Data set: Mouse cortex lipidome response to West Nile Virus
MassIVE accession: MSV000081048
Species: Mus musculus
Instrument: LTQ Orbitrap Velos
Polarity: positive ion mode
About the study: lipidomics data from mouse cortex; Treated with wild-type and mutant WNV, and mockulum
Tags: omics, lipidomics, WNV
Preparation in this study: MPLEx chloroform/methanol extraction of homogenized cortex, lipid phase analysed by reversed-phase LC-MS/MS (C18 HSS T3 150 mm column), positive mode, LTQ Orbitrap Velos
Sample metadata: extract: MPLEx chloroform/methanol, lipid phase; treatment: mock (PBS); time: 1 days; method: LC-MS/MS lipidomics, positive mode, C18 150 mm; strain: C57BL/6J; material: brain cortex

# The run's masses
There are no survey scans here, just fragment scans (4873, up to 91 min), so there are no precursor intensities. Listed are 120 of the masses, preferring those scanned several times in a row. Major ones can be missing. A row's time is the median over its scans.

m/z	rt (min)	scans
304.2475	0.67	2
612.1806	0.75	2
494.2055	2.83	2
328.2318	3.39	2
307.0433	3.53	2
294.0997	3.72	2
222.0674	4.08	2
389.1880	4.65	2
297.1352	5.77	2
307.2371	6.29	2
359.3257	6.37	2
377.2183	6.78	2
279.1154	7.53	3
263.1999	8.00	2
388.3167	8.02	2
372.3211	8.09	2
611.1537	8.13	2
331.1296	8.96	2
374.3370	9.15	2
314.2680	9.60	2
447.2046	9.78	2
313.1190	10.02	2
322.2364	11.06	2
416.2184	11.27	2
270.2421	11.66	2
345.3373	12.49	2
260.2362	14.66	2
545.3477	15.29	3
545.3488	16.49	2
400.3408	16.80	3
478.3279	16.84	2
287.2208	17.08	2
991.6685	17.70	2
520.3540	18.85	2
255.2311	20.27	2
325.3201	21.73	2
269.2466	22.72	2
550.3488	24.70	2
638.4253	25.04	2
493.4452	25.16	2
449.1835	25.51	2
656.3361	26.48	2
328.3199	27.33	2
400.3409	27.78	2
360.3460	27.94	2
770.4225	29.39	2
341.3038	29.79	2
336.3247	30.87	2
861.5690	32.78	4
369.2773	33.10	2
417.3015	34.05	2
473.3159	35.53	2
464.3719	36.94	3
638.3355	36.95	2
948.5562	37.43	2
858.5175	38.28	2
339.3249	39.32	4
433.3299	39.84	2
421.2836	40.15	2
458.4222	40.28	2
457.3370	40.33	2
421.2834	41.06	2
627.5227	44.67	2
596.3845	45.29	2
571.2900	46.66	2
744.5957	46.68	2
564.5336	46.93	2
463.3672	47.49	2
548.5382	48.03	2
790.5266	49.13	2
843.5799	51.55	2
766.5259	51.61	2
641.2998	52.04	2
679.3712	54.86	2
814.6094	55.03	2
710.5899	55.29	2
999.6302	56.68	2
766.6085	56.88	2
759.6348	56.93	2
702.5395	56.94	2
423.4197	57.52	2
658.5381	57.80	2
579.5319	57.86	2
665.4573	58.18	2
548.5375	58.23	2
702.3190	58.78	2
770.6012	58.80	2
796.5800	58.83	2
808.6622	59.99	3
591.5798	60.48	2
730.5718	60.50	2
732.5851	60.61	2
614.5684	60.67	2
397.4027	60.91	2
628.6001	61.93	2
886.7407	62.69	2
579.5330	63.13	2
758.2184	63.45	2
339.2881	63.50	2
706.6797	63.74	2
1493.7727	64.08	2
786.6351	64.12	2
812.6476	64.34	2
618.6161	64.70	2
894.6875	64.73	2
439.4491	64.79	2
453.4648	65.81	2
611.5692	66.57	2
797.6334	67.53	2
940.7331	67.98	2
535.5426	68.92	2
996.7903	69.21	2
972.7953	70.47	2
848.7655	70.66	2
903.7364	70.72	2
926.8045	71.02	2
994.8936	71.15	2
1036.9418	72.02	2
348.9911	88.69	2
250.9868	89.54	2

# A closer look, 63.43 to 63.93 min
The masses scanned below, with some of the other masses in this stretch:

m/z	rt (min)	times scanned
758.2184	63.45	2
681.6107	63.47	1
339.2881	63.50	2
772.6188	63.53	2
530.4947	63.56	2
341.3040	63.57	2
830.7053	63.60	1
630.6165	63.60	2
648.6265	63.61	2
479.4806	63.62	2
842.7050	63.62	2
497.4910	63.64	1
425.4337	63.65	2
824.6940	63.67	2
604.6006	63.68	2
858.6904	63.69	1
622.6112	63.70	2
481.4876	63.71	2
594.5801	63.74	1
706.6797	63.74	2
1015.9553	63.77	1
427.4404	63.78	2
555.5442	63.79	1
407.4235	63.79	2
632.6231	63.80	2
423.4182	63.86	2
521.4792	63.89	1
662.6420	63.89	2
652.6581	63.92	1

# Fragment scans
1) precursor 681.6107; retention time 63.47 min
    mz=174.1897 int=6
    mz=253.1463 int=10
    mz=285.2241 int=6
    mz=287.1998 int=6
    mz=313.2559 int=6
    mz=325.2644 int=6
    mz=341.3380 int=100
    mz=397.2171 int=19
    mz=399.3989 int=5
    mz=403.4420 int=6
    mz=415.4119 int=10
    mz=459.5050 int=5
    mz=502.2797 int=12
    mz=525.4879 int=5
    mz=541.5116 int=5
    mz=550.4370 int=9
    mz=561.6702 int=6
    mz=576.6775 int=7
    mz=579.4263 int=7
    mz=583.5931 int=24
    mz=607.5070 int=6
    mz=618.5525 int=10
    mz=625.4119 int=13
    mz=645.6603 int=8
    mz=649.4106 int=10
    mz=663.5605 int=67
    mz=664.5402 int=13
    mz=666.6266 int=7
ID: Ion formula probably C41H81N2O5+. This scan alone may not settle the call. Some main peaks are unassigned, so the spectrum may be mixed.

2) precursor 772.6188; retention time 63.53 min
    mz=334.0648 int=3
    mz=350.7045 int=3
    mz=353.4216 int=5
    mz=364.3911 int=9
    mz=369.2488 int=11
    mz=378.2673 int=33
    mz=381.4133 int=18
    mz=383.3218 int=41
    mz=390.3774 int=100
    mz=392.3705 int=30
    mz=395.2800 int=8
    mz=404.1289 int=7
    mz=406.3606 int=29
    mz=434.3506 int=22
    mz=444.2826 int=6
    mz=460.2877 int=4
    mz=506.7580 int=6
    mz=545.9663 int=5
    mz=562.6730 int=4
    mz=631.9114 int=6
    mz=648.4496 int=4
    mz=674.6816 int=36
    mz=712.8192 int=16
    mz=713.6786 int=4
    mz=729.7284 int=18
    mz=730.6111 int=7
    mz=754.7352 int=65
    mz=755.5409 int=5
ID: Ion formula probably C44H87NO7P+. Some main peaks are unassigned, so the spectrum may be mixed.

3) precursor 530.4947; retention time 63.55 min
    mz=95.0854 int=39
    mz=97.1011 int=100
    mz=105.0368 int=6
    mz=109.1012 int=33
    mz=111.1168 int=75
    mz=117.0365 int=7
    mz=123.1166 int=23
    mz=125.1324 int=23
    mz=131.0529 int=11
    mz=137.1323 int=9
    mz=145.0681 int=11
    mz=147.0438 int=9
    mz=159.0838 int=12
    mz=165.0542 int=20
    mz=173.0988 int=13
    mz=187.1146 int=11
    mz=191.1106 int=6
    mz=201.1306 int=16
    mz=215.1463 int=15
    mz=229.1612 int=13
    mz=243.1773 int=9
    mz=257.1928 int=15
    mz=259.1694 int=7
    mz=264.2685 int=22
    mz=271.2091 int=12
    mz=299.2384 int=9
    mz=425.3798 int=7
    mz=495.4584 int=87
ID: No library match. Ranked ion formulas (unconfirmed): C32H68NO2S+, score 0.28. Precursor loses H2O + NH3 to 495.4584. Fragments with one fitting formula: 137.1323 C10H17+, 125.1324 C9H17+, 123.1166 C9H15+, 111.1168 C8H15+, 109.1012 C8H13+, 97.1011 C7H13+, 95.0854 C7H11+.

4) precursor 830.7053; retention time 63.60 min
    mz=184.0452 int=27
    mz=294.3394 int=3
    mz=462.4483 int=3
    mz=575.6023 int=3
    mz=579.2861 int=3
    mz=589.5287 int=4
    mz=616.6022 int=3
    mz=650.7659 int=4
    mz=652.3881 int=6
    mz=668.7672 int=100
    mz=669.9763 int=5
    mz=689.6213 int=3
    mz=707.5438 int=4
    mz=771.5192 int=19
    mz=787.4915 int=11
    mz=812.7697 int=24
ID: Ion formula probably C48H96NO9+. This scan alone may not settle the call. Some main peaks are unassigned, so the spectrum may be mixed.

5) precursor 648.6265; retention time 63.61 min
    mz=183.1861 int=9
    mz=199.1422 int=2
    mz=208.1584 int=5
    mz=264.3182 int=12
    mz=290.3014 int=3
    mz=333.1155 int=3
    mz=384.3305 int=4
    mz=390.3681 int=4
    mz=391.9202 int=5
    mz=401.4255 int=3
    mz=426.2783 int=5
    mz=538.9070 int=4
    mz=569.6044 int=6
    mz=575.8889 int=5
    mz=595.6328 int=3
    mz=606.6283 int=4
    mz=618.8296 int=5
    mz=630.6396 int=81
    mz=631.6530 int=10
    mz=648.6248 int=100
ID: Composition C42H82NO3+; not identified further. This scan alone may not settle the call.

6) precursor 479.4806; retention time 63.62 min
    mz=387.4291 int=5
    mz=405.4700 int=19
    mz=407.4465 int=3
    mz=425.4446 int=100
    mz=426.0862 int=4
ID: Ion formula probably C32H63O2+. This scan alone may not settle the call.

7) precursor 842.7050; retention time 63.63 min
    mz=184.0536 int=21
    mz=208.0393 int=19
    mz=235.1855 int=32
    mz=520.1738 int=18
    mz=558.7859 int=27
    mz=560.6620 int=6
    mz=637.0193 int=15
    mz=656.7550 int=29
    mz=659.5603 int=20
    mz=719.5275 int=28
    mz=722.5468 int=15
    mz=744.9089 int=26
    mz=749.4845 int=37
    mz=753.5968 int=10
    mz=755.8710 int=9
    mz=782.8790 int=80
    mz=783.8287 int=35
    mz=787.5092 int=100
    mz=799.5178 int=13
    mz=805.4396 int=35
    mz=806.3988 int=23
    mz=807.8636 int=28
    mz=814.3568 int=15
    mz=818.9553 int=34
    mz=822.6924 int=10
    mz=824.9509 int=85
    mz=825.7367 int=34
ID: Ion formula probably C49H96NO9+. Another ion of the same compound would help confirm this.

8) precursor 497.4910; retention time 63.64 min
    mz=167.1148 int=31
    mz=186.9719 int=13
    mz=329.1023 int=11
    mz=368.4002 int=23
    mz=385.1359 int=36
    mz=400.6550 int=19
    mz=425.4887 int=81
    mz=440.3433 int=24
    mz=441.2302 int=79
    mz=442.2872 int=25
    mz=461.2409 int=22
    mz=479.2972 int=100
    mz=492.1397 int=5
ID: Ion formula probably C32H65O3+. This scan alone may not settle the call.

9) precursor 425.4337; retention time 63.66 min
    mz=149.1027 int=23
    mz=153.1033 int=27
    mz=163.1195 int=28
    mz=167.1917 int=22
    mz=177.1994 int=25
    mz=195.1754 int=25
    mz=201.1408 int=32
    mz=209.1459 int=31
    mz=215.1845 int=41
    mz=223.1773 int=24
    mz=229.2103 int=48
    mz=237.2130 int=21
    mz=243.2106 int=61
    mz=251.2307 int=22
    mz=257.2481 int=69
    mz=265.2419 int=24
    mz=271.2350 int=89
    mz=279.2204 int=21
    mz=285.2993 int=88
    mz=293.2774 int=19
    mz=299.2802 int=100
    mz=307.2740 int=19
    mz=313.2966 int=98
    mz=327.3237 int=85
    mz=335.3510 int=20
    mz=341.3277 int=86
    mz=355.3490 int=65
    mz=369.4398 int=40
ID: Ion formula probably C28H57O2+. Some main peaks are unassigned, so the spectrum may be mixed.

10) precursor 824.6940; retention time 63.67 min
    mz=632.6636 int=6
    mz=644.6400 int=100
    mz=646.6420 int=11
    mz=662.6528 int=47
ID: Composition C49H94NO8+; not identified further. This scan alone may not settle the call.

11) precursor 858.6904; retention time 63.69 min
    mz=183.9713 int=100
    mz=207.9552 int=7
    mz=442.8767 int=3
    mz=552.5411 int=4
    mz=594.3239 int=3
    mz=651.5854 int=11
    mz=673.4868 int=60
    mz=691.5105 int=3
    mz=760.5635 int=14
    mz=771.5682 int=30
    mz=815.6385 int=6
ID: Ion formula probably C49H97NO8P+. This scan alone may not settle the call. Some main peaks are unassigned, so the spectrum may be mixed.

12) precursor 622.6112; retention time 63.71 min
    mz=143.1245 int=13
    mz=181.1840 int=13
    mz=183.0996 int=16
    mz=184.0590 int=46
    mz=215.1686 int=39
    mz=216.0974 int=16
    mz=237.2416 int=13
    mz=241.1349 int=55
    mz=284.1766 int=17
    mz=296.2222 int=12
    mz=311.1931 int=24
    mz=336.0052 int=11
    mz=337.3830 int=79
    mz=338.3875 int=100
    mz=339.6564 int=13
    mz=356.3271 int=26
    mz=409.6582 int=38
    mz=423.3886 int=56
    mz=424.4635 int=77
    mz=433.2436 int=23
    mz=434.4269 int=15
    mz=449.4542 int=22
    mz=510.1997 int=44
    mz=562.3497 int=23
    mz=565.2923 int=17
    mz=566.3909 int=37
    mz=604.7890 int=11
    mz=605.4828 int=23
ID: Ion formula probably C40H80NO3+.

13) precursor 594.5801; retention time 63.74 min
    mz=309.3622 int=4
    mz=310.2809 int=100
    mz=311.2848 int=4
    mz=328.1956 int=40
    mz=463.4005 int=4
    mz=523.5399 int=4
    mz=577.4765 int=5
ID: Ion formula probably C38H76NO3+. This scan alone may not settle the call. Some main peaks are unassigned, so the spectrum may be mixed.

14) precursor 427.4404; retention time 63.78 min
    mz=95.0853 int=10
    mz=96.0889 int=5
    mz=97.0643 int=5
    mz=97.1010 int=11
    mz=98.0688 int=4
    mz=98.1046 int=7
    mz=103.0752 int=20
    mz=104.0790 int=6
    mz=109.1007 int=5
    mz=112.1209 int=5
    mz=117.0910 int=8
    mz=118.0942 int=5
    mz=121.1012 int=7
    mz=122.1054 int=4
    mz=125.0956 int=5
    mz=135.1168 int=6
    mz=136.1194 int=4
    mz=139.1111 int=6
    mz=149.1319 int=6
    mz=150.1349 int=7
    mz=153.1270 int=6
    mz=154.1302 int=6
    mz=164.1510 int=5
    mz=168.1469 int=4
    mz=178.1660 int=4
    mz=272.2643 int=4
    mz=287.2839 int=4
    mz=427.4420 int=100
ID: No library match. No formula scored well. Fragments with one fitting formula: 149.1319 C11H17+, 135.1168 C10H15+, 121.1012 C9H13+, 117.0910 C6H13O2+, 109.1007 C8H13+, 103.0752 C5H11O2+, 97.1010 C7H13+, 95.0853 C7H11+.

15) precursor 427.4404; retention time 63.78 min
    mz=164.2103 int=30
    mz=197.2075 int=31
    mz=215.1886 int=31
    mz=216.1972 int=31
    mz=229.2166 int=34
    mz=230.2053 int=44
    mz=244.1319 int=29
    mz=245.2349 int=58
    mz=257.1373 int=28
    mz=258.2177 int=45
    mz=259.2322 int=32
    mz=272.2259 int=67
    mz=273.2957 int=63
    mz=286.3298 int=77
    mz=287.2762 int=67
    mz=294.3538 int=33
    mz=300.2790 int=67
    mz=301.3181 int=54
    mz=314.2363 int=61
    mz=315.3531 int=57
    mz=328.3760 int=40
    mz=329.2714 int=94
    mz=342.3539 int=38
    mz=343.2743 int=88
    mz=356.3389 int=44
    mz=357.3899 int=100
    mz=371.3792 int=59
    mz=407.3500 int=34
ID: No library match. No formula scored well. Precursor loses C4H8 to 371.3792.

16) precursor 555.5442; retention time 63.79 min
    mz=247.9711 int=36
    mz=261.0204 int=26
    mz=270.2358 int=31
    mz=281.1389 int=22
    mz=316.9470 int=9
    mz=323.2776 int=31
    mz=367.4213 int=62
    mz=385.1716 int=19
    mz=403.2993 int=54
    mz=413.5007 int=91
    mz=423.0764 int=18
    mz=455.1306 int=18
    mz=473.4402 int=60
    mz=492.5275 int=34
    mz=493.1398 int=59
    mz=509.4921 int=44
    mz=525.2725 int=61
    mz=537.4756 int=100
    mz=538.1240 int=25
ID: Ion formula probably C34H71N2O3+. Another ion of the same compound would help confirm this.

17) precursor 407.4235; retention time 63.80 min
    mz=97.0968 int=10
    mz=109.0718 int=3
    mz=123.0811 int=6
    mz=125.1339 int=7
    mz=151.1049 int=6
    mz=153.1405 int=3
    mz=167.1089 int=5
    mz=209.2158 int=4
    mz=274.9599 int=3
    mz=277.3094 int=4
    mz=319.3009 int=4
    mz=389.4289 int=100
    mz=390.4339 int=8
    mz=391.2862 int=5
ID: Composition C28H55O+; not identified further. This scan alone may not settle the call. Some main peaks are unassigned, so the spectrum may be mixed.

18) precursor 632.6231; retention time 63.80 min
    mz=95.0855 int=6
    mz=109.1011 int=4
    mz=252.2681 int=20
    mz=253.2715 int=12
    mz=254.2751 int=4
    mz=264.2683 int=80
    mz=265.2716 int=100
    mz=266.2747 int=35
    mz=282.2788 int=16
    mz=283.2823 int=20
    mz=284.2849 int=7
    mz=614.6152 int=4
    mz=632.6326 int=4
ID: Ion formula probably C42H80NO2+. What was isolated is the M+2 isotope of that ion.

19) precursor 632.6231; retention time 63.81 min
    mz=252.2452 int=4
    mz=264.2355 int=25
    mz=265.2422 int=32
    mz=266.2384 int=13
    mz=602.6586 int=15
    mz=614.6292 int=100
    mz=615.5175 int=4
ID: Ion formula probably C42H80NO2+. What was isolated is the M+2 isotope of that ion.

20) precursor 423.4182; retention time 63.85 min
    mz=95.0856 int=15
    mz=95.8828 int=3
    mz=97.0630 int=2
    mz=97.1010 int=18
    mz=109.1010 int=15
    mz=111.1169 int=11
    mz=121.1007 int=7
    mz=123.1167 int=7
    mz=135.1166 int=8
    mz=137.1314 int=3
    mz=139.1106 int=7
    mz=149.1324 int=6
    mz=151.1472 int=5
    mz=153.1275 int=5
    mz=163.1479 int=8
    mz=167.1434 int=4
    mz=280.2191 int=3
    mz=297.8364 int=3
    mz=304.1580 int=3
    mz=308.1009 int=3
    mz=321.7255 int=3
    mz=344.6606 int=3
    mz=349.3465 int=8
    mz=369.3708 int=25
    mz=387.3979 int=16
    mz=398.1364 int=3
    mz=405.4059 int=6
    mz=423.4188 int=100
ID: Tentatively the lipid FA 28:1 (C28H54O2, [M+H]+).
Peak formulas, by exact mass: 95.0856 = C7H11+ | 97.1010 = C7H13+ | 109.1010 = C8H13+ | 111.1169 = C8H15+ | 121.1007 = C9H13+ | 123.1167 = C9H15+ | 135.1166 = C10H15+ | 137.1314 = C10H17+ | 139.1106 = C9H15O+ | 149.1324 = C11H17+ | 151.1472 = C11H19+ | 153.1275 = C10H17O+ | 163.1479 = C12H19+ | 167.1434 = C11H19O+ | 349.3465 = C24H45O+ | 369.3708 = C24H49O2+ | 387.3979 = C28H51+ | 423.4188 = C28H55O2+ (precursor)

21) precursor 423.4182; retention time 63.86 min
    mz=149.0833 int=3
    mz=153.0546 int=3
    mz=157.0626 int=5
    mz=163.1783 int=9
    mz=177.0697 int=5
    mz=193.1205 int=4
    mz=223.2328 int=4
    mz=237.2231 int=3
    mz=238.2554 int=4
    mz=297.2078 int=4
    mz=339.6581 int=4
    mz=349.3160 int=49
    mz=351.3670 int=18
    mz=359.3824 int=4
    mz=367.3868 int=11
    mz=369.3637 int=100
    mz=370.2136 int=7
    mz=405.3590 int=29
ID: Ion formula probably C28H55O2+. This scan alone may not settle the call. Some main peaks are unassigned, so the spectrum may be mixed.

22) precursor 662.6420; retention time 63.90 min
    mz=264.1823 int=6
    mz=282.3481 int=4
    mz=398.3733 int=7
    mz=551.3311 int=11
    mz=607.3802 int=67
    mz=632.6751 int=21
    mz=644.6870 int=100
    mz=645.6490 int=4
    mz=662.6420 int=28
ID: Composition C43H84NO3+; not identified further. This scan alone may not settle the call. Some main peaks are unassigned, so the spectrum may be mixed.

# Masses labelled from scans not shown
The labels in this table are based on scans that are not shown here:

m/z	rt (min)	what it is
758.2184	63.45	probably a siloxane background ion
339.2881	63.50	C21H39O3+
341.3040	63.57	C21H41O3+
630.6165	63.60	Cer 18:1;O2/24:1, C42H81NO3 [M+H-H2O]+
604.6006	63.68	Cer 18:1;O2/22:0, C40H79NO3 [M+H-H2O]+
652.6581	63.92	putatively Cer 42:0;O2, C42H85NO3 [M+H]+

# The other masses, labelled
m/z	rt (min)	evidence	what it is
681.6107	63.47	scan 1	tentatively C41H81N2O5+ (the spectrum may be mixed)
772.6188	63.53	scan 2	tentatively C44H87NO7P+ (the spectrum may be mixed)
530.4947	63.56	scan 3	unlabelled
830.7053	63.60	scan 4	tentatively C48H96NO9+ (the spectrum may be mixed)
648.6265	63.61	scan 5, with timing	probably [M+H]+ of the molecule that gives 630.6165 (Cer 18:1;O2/24:1)
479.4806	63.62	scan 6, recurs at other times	tentatively C32H63O2+ (perhaps background, or a peak's tail)
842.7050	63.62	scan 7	tentatively C49H96NO9+
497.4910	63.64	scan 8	tentatively C32H65O3+
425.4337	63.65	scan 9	tentatively C28H57O2+ (the spectrum may be mixed)
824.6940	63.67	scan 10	probably C49H94NO8+
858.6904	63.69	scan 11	tentatively C49H97NO8P+ (the spectrum may be mixed)
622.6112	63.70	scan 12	tentatively C40H80NO3+
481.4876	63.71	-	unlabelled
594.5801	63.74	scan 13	tentatively C38H76NO3+ (the spectrum may be mixed)
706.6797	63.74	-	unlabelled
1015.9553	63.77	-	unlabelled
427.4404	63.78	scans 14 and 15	unlabelled
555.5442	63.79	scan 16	tentatively C34H71N2O3+
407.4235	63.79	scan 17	probably C28H55O+ (the spectrum may be mixed)
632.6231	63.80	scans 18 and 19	perhaps an isotope peak of C42H80NO2+
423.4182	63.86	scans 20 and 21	tentatively FA 28:1, C28H54O2 [M+H]+
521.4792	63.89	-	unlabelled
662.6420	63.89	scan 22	probably C43H84NO3+ (the spectrum may be mixed)

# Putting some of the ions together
- At 63.60 min, 2 masses probably come from one molecule, Cer 18:1;O2/24:1 (C42H81NO3): 630.6165 [M+H-H2O]+ and 648.6265 [M+H]+.